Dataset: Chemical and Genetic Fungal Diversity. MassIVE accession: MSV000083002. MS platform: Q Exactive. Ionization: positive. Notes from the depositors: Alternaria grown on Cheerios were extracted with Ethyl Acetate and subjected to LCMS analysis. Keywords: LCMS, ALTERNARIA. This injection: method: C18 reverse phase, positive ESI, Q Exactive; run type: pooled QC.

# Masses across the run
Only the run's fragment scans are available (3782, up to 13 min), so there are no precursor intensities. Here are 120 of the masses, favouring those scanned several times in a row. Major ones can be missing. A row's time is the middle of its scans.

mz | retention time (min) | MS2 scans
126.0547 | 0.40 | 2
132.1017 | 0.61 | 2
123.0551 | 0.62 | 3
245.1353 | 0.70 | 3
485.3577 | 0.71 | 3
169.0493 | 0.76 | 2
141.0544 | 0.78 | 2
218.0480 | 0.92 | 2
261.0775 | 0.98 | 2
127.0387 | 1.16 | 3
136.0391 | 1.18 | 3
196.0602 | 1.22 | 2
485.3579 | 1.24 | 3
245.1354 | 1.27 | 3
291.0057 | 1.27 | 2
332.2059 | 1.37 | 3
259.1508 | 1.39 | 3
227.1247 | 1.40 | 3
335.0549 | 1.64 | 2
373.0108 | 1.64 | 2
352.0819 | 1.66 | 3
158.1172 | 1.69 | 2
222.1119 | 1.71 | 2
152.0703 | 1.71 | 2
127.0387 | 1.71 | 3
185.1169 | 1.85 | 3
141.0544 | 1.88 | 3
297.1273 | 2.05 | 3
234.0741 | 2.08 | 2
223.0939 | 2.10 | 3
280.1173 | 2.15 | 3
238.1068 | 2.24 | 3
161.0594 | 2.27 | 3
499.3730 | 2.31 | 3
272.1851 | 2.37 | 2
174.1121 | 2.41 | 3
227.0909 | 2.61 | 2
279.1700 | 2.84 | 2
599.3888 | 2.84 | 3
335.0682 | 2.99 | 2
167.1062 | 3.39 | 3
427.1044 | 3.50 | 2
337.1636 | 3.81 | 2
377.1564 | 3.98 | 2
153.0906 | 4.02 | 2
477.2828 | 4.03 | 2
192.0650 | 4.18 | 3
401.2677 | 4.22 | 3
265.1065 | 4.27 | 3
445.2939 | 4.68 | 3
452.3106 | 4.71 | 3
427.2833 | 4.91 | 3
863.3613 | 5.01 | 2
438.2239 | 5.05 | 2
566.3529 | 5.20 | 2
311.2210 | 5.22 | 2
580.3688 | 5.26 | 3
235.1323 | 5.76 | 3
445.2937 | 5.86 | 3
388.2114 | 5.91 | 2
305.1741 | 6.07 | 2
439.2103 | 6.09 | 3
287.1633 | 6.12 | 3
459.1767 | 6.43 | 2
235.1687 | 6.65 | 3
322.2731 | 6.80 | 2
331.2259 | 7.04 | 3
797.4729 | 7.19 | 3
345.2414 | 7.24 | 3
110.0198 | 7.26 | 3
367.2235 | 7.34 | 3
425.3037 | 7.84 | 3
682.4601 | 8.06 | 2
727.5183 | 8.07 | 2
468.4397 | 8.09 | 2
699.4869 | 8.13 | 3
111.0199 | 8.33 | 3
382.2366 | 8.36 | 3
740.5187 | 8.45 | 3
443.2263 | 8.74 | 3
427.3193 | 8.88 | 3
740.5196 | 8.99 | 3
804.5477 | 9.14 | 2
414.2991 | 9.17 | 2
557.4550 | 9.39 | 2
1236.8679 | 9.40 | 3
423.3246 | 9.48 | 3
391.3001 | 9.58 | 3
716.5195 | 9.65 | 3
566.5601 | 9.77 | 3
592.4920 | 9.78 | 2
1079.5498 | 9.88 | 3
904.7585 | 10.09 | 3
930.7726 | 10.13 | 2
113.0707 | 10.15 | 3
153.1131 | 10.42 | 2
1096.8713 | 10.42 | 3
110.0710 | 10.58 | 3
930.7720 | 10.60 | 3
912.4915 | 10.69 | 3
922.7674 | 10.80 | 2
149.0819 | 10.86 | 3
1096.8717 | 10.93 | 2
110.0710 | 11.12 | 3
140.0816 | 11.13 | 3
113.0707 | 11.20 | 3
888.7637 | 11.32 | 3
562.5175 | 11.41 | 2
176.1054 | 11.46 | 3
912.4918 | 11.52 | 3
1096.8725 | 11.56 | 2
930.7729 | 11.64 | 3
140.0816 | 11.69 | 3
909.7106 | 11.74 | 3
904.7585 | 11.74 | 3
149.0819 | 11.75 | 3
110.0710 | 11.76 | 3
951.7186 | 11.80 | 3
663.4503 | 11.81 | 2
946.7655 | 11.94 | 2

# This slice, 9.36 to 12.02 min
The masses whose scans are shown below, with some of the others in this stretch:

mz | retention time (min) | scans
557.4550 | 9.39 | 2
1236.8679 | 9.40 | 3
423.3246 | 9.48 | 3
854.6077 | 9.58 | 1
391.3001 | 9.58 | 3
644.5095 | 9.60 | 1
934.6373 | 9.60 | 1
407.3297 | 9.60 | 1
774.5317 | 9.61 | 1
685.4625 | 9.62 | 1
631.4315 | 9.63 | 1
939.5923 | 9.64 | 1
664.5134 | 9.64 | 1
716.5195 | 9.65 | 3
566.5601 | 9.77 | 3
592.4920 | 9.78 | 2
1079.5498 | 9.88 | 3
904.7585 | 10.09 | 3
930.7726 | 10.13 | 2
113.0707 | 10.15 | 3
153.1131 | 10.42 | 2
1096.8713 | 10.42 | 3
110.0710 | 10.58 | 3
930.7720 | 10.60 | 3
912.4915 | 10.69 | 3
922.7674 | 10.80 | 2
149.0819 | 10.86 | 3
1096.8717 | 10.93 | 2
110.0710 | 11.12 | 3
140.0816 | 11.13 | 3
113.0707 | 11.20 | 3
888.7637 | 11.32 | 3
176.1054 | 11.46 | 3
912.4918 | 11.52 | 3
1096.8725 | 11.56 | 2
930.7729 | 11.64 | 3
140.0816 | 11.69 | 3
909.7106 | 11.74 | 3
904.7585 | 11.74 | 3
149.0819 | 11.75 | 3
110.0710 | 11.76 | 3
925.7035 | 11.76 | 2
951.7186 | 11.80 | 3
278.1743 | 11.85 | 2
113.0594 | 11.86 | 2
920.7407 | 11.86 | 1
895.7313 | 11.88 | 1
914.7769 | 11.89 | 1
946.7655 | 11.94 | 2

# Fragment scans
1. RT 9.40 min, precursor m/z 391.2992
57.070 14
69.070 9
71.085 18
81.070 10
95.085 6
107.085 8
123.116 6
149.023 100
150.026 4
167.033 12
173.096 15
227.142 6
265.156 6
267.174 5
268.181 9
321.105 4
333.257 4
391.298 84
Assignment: Fragments with one fitting formula: 123.116 C9H15+, 107.085 C8H11+, 95.085 C7H11+, 81.070 C6H9+, 71.085 C5H11+, 69.070 C5H9+, 57.070 C4H9+.

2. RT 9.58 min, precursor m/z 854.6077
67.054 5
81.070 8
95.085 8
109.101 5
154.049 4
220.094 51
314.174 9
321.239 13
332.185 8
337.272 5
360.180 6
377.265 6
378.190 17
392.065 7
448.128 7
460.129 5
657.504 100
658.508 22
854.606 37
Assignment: Fragments with one fitting formula: 95.085 C7H11+, 81.070 C6H9+, 67.054 C5H7+.

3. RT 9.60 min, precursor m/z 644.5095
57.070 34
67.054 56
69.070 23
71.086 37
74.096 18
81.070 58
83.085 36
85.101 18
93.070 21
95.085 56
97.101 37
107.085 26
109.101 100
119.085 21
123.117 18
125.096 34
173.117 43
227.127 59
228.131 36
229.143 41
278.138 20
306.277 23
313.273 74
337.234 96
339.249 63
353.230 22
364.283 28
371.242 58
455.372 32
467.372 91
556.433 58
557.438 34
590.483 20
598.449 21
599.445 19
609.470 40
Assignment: Best ion formula, uncertain: C36H70NO8+. This ion alone may not settle the call. (p = 0.75).
Assigned peaks: 57.070 = C4H9+ | 67.054 = C5H7+ | 69.070 = C5H9+ | 71.086 = C5H11+ | 81.070 = C6H9+ | 83.085 = C6H11+ | 85.101 = C6H13+ | 93.070 = C7H9+ | 95.085 = C7H11+ | 97.101 = C7H13+ | 107.085 = C8H11+ | 109.101 = C8H13+ | 119.085 = C9H11+ | 123.117 = C9H15+ | 125.096 = C8H13O+ | 173.117 = C9H17O3+ | 227.127 = C12H19O4+ | 229.143 = C12H21O4+ | 278.138 = C15H20NO4+ | 313.273 = C19H37O3+ | 371.242 = C20H35O6+ | 455.372 = C27H51O5+ | 467.372 = C28H51O5+ | 556.433 = C35H58NO4+ | 557.438 = C32H61O7+ loss of C4H9NO | 609.470 = C36H65O7+ loss of H2O + NH3

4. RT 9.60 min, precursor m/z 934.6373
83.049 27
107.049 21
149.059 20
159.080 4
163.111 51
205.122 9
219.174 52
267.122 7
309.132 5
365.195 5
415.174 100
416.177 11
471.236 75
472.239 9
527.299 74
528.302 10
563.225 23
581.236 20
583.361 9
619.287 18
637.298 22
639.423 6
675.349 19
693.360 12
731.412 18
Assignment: Likely CC(C)(C)c1cc(CCC(=O)OCC(CO)(COC(=O)CCc2cc(C(C)(C)C)c(O)c(C(C)(C)C)c2)COC(=O)CCc2cc(C(C)(C)C)c(O)c(C(C)(C)C)c2)cc(C(C)(C)C)c1O (C56H84O10, [M+NH4]+). (p = 0.75).
Assigned peaks: 83.049 = C5H7O+ | 107.049 = C7H7O+ hydroxybenzyl | 149.059 = C9H9O2+ | 159.080 = C11H11O+ | 163.111 = C11H15O+ | 205.122 = C13H17O2+ | 219.174 = C15H23O+ (piece *Cc1cc(C(C)(C)C)c(O)c(C(C)(C)C)c1) | 267.122 = C14H19O5+ | 309.132 = C16H21O6+ | 365.195 = C20H29O6+ | 415.174 = C23H27O7+ | 471.236 = C27H35O7+ | 527.299 = C31H43O7+ | 581.236 = C32H37O10+ | 583.361 = C35H51O7+ | 637.298 = C36H45O10+ | 639.423 = C39H59O7+ | 693.360 = C40H53O10+
Chance of each structure for C56H84O10 [M+NH4]+: CC(C)(C)c1cc(CCC(=O)OCC(CO)(COC(=O)CCc2cc(C(C)(C)C)c(O)c(C(C)(C)C)c2)COC(=O)CCc2cc(C(C)(C)C)c(O)c(C(C)(C)C)c2)cc(C(C)(C)C)c1O: 0.75 | none of these: 0.25

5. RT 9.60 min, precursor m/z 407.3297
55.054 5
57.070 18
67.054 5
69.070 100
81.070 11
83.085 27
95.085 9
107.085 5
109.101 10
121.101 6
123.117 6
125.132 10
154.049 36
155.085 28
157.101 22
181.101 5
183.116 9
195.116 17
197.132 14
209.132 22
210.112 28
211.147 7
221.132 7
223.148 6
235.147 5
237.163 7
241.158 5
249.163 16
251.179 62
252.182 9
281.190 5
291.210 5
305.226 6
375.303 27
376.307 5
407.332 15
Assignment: Best ion formula, uncertain: C29H43O+. (p = 0.59).
Assigned peaks: 55.054 = C4H7+ | 57.070 = C4H9+ | 67.054 = C5H7+ | 69.070 = C5H9+ | 81.070 = C6H9+ | 83.085 = C6H11+ | 95.085 = C7H11+ | 107.085 = C8H11+ | 109.101 = C8H13+ | 121.101 = C9H13+ | 123.117 = C9H15+ | 125.132 = C9H17+ | 155.085 = C12H11+ | 157.101 = C12H13+ | 181.101 = C14H13+ | 183.116 = C14H15+ | 195.116 = C15H15+ | 197.132 = C15H17+ | 209.132 = C16H17+ | 211.147 = C16H19+ | 221.132 = C17H17+ | 223.148 = C17H19+ | 235.147 = C18H19+ | 237.163 = C18H21+ | 241.158 = C17H21O+ | 249.163 = C19H21+ | 251.179 = C19H23+ | 281.190 = C20H25O+ | 291.210 = C22H27+ | 305.226 = C23H29+ | 375.303 = C28H39+ loss of CH4O | 407.332 = C29H43O+ (precursor)
Chance of each structure for C29H46O3 [M+H-2H2O]+: COC1C=C2C(=CCC3(C)C2CCC3C(C)C=CC(C)C(C)C)C2(C)CCC(O)CC12O: 0.17 | none of these: 0.83

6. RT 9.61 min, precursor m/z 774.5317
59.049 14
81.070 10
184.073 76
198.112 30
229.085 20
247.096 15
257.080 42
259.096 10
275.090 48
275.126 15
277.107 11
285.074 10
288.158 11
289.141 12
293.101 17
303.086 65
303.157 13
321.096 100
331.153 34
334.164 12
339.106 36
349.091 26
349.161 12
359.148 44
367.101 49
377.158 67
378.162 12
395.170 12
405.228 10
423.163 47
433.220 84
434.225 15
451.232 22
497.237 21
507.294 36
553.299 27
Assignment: Fragments with one fitting formula: 81.070 C6H9+, 59.049 C3H7O+.

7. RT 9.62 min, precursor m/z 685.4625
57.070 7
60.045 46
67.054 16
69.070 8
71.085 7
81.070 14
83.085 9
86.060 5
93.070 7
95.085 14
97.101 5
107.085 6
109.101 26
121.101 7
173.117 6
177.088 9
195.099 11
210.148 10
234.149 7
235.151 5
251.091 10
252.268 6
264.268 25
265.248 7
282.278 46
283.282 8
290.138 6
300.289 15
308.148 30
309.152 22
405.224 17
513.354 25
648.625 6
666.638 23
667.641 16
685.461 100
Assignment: Best ion formula, uncertain: C39H66NaO8+.

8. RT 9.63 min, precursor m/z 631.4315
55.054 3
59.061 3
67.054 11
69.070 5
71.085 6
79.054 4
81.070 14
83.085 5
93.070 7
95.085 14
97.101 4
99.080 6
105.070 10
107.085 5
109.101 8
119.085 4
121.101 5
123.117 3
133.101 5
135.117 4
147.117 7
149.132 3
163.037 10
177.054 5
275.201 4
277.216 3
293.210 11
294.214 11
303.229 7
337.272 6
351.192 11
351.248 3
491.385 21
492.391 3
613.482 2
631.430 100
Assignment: Best ion formula, uncertain: C39H60NaO5+. (p = 0.59).
Assigned peaks: 55.054 = C4H7+ | 67.054 = C5H7+ | 69.070 = C5H9+ | 71.085 = C5H11+ | 79.054 = C6H7+ | 81.070 = C6H9+ | 83.085 = C6H11+ | 93.070 = C7H9+ | 95.085 = C7H11+ | 97.101 = C7H13+ | 99.080 = C6H11O+ | 105.070 = C8H9+ | 107.085 = C8H11+ | 109.101 = C8H13+ | 119.085 = C9H11+ | 121.101 = C9H13+ | 123.117 = C9H15+ | 133.101 = C10H13+ | 135.117 = C10H15+ | 147.117 = C11H15+ | 149.132 = C11H17+ | 163.037 = C7H8NaO3+ | 177.054 = C10H9O3+ | 275.201 = C18H27O2+ | 277.216 = C18H29O2+ | 293.210 = C18H29O3+ | 303.229 = C18H32NaO2+ | 337.272 = C21H37O3+ | 351.192 = C21H28NaO3+ | 491.385 = C32H52NaO2+ | 631.430 = C39H60NaO5+ (precursor)

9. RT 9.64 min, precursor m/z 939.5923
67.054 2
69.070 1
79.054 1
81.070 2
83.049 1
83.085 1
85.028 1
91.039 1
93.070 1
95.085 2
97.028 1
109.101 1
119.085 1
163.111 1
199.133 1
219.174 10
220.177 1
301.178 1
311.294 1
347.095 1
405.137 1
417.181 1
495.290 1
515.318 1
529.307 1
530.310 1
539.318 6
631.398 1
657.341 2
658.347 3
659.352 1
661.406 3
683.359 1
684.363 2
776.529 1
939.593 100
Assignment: Elutes with scan 4, and together they fit one molecule, C56H84O10, as [M+NH4]+ there and [M+Na]+ here. So this ion is probably C56H84NaO10+.
Assigned peaks: 67.054 = C5H7+ | 69.070 = C5H9+ | 79.054 = C6H7+ | 81.070 = C6H9+ | 83.049 = C5H7O+ | 83.085 = C6H11+ | 85.028 = C4H5O2+ | 91.039 = C3H7O3+ | 93.070 = C7H9+ | 95.085 = C7H11+ | 97.028 = C5H5O2+ | 109.101 = C8H13+ | 119.085 = C9H11+ | 163.111 = C11H15O+ | 199.133 = C11H19O3+ | 219.174 = C15H23O+ | 301.178 = C19H25O3+ | 311.294 = C20H39O2+ | 347.095 = C12H20NaO10+ | 417.181 = C28H26NaO2+ | 515.318 = C25H48NaO9+ | 529.307 = C36H42NaO2+ | 631.398 = C40H55O6+ | 684.363 = C40H53NaO8+• | 939.593 = C56H84NaO10+ (precursor)
Chance of each structure for C56H84O10 [M+Na]+: CC(C)(C)c1cc(CCC(=O)OCC(CO)(COC(=O)CCc2cc(C(C)(C)C)c(O)c(C(C)(C)C)c2)COC(=O)CCc2cc(C(C)(C)C)c(O)c(C(C)(C)C)c2)cc(C(C)(C)C)c1O: 0.36 | none of these: 0.64

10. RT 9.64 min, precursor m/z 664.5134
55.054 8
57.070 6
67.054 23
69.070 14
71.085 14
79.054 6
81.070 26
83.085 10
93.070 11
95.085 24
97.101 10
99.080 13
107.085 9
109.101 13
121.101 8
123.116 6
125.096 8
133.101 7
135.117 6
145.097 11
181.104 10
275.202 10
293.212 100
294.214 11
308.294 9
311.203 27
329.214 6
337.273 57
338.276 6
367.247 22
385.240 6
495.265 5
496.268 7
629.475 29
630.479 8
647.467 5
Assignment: C39H70NO7+; most likely C39H66O7 as [M+NH4]+. No structure assigned. A better scan would help confirm this. (p = 0.75).
Assigned peaks: 55.054 = C4H7+ | 57.070 = C4H9+ | 67.054 = C5H7+ | 69.070 = C5H9+ | 71.085 = C5H11+ | 79.054 = C6H7+ | 81.070 = C6H9+ | 83.085 = C6H11+ | 93.070 = C7H9+ | 95.085 = C7H11+ | 97.101 = C7H13+ | 99.080 = C6H11O+ | 107.085 = C8H11+ | 109.101 = C8H13+ | 121.101 = C9H13+ | 123.116 = C9H15+ | 125.096 = C8H13O+ | 133.101 = C10H13+ | 135.117 = C10H15+ | 308.294 = C20H38NO+ | 337.273 = C21H37O3+ | 367.247 = C21H35O5+ | 629.475 = C39H65O6+ loss of H2O + NH3

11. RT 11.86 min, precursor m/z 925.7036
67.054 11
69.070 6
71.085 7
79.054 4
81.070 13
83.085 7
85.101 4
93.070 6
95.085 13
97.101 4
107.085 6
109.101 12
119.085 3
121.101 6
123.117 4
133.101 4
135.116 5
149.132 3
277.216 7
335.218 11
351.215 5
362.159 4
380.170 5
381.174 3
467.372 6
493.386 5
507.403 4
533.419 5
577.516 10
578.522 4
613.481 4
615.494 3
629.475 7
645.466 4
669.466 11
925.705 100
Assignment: Best ion formula, uncertain: C55H98NaO9+.
Assigned peaks: 67.054 = C5H7+ | 69.070 = C5H9+ | 71.085 = C5H11+ | 79.054 = C6H7+ | 81.070 = C6H9+ | 83.085 = C6H11+ | 85.101 = C6H13+ | 93.070 = C7H9+ | 95.085 = C7H11+ | 97.101 = C7H13+ | 107.085 = C8H11+ | 109.101 = C8H13+ | 119.085 = C9H11+ | 121.101 = C9H13+ | 123.117 = C9H15+ | 133.101 = C10H13+ | 135.116 = C10H15+ | 149.132 = C11H17+ | 277.216 = C18H29O2+ | 335.218 = C18H32NaO4+ | 351.215 = C20H31O5+ | 467.372 = C28H51O5+ | 507.403 = C31H55O5+ | 533.419 = C33H57O5+ | 615.494 = C37H68NaO5+ | 645.466 = C37H66NaO7+ | 669.466 = C39H66NaO7+ | 925.705 = C55H98NaO9+ (precursor)

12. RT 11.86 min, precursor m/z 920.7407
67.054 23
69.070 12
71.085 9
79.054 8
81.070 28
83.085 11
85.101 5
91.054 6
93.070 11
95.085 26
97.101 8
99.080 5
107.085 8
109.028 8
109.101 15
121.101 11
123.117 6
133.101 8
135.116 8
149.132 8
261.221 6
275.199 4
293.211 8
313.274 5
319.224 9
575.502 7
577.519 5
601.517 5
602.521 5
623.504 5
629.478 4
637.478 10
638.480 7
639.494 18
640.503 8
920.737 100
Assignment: Best ion formula, uncertain: C57H100NaO7+.

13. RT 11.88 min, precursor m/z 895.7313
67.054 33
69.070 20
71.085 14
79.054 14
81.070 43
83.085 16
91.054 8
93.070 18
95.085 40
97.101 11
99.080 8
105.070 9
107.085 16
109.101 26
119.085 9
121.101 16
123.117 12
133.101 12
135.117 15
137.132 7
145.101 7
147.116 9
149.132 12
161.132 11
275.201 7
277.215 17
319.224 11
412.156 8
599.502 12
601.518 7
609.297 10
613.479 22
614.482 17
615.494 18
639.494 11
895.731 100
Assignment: Best ion formula, uncertain: C55H100NaO7+.
Assigned peaks: 67.054 = C5H7+ | 69.070 = C5H9+ | 71.085 = C5H11+ | 79.054 = C6H7+ | 81.070 = C6H9+ | 83.085 = C6H11+ | 91.054 = C7H7+ | 93.070 = C7H9+ | 95.085 = C7H11+ | 97.101 = C7H13+ | 99.080 = C6H11O+ | 105.070 = C8H9+ | 107.085 = C8H11+ | 109.101 = C8H13+ | 119.085 = C9H11+ | 121.101 = C9H13+ | 123.117 = C9H15+ | 133.101 = C10H13+ | 135.117 = C10H15+ | 137.132 = C10H17+ | 145.101 = C11H13+ | 147.116 = C11H15+ | 149.132 = C11H17+ | 161.132 = C12H17+ | 275.201 = C18H27O2+ | 277.215 = C18H29O2+ | 319.224 = C18H32NaO3+ | 599.502 = C39H67O4+ | 601.518 = C39H69O4+ | 615.494 = C37H68NaO5+ | 639.494 = C39H68NaO5+ | 895.731 = C55H100NaO7+ (precursor)

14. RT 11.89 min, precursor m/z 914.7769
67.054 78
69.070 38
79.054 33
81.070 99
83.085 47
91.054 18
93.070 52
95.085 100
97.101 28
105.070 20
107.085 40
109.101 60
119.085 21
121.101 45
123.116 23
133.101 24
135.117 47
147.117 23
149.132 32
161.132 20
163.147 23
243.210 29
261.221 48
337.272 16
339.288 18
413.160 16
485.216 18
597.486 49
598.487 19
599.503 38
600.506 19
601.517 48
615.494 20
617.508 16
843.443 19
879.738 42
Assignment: C57H104NO7+; most likely C57H100O7 as [M+NH4]+. No structure assigned. (p = 0.95).
Assigned peaks: 67.054 = C5H7+ | 69.070 = C5H9+ | 79.054 = C6H7+ | 81.070 = C6H9+ | 83.085 = C6H11+ | 91.054 = C7H7+ | 93.070 = C7H9+ | 95.085 = C7H11+ | 97.101 = C7H13+ | 105.070 = C8H9+ | 107.085 = C8H11+ | 109.101 = C8H13+ | 119.085 = C9H11+ | 121.101 = C9H13+ | 123.116 = C9H15+ | 133.101 = C10H13+ | 135.117 = C10H15+ | 147.117 = C11H15+ | 149.132 = C11H17+ | 161.132 = C12H17+ | 163.147 = C12H19+ | 243.210 = C18H27+ | 261.221 = C18H29O+ | 337.272 = C21H37O3+ | 339.288 = C21H39O3+ | 597.486 = C39H65O4+ | 599.503 = C39H67O4+ | 601.517 = C39H69O4+ | 879.738 = C57H99O6+ loss of H2O + NH3

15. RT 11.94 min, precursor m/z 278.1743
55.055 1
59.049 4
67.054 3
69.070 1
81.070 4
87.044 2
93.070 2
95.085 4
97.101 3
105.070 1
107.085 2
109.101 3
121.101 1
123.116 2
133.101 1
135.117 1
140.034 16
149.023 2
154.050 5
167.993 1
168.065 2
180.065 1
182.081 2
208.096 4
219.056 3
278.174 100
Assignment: C16H24NO3+; most likely C16H23NO3 as [M+H]+. No structure assigned. (p = 0.88).
Assigned peaks: 55.055 = C4H7+ | 59.049 = C3H7O+ | 67.054 = C5H7+ | 69.070 = C5H9+ | 81.070 = C6H9+ | 87.044 = C4H7O2+ | 93.070 = C7H9+ | 95.085 = C7H11+ | 97.101 = C7H13+ | 105.070 = C8H9+ | 107.085 = C8H11+ | 109.101 = C8H13+ | 121.101 = C9H13+ | 123.116 = C9H15+ | 133.101 = C10H13+ | 135.117 = C10H15+ | 140.034 = C6H6NO3+ | 149.023 = C8H5O3+ | 154.050 = C7H8NO3+ | 168.065 = C8H10NO3+ | 180.065 = C9H10NO3+ loss of C7H14 | 182.081 = C9H12NO3+ loss of C7H12 | 208.096 = C11H14NO3+ loss of C5H10 | 278.174 = C16H24NO3+ (precursor)
Chance of each structure for C16H23NO3 [M+H]+: Cordypyridone B, C=CC1(C)CC(C)CC(C)C1c1c(O)ccn(O)c1=O: 0.33 | CC1CC(C)C2c3c(ccn(O)c3=O)OC(C)C2(C)C1: 0.16 | C=CCC1CC(C)CC(C)C1c1c(O)ccn(O)c1=O: 0.12 | Hypocrellutin A, CC1CC(C)C2c3c(ccn(O)c3=O)OC(C)(C1)C2C: 0.10 | none of these: 0.29

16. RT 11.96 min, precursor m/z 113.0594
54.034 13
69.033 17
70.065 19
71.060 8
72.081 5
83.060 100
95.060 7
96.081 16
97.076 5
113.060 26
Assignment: Fragments with one fitting formula: 83.060 C4H7N2+, 71.060 C3H7N2+, 69.033 C4H5O+, 54.034 C3H4N+.

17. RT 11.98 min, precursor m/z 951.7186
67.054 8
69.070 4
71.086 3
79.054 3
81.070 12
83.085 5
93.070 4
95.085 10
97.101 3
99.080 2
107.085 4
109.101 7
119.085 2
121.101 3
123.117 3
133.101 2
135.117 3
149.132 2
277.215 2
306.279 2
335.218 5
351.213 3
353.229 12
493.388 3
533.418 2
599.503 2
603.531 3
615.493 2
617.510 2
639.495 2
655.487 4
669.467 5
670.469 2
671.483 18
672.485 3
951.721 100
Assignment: Best ion formula, uncertain: C57H100NaO9+.
Assigned peaks: 67.054 = C5H7+ | 69.070 = C5H9+ | 71.086 = C5H11+ | 79.054 = C6H7+ | 81.070 = C6H9+ | 83.085 = C6H11+ | 93.070 = C7H9+ | 95.085 = C7H11+ | 97.101 = C7H13+ | 99.080 = C6H11O+ | 107.085 = C8H11+ | 109.101 = C8H13+ | 119.085 = C9H11+ | 121.101 = C9H13+ | 123.117 = C9H15+ | 133.101 = C10H13+ | 135.117 = C10H15+ | 149.132 = C11H17+ | 277.215 = C18H29O2+ | 335.218 = C18H32NaO4+ | 351.213 = C18H32NaO5+ | 353.229 = C18H34NaO5+ | 493.388 = C30H53O5+ | 599.503 = C39H67O4+ | 615.493 = C37H68NaO5+ | 655.487 = C39H68NaO6+ | 669.467 = C39H66NaO7+ | 671.483 = C39H68NaO7+ | 951.721 = C57H100NaO9+ (precursor)

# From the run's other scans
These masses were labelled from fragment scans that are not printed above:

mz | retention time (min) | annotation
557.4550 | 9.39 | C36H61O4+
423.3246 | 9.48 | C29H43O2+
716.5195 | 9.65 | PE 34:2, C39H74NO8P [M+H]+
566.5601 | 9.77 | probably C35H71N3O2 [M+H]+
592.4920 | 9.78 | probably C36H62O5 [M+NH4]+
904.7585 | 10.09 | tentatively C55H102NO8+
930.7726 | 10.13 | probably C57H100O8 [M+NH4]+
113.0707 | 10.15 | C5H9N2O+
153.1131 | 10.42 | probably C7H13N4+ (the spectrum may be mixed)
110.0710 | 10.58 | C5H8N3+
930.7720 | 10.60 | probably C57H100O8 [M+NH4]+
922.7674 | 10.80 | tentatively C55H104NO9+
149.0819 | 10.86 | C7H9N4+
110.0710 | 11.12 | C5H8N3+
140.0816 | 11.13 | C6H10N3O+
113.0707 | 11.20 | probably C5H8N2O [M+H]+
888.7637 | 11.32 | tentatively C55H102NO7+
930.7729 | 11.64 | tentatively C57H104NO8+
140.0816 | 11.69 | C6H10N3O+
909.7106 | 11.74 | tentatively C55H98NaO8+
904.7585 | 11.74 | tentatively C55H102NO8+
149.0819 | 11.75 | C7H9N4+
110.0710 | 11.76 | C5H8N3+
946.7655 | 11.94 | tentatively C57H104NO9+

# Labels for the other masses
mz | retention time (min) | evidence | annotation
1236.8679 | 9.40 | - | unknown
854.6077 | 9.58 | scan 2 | unknown
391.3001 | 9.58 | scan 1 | unknown
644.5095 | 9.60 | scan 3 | tentatively C36H70NO8+
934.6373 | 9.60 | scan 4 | likely CC(C)(C)c1cc(CCC(=O)OCC(CO)(COC(=O)CCc2cc(C(C)(C)C)c(O)c(C(C)(C)C)c2)COC(=O)CCc2cc(C(C)(C)C)c(O)c(C(C)(C)C)c2)cc(C(C)(C)C)c1O, C56H84O10 [M+NH4]+, usually a lab contaminant
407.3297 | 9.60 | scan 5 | tentatively C29H43O+
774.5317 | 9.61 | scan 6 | unknown
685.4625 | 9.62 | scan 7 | tentatively C39H66NaO8+
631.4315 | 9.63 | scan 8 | tentatively C39H60NaO5+
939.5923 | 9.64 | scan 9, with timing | probably [M+Na]+ of the molecule that gives 934.6373 (C56H84O10), usually a lab contaminant
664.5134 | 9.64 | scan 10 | probably C39H66O7 [M+NH4]+
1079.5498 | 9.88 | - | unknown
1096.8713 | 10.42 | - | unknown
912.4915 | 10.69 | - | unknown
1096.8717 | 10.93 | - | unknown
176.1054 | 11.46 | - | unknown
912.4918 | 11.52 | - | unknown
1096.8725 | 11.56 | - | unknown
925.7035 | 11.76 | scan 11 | tentatively C55H98NaO9+
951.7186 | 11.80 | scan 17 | tentatively C57H100NaO9+
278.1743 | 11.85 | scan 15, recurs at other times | probably C16H23NO3 [M+H]+ (perhaps background, or a peak's tail)
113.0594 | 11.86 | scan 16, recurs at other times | unknown (perhaps background, or a peak's tail)
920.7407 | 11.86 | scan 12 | perhaps an isotope peak of C57H100NaO7+
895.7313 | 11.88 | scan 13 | tentatively C55H100NaO7+
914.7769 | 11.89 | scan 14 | probably C57H100O7 [M+NH4]+

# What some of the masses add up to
- At 9.60 min, 2 masses probably come from one molecule, likely CC(C)(C)c1cc(CCC(=O)OCC(CO)(COC(=O)CCc2cc(C(C)(C)C)c(O)c(C(C)(C)C)c2)COC(=O)CCc2cc(C(C)(C)C)c(O)c(C(C)(C)C)c2)cc(C(C)(C)C)c1O (C56H84O10), usually a lab contaminant: 934.6373 [M+NH4]+ and 939.5923 [M+Na]+.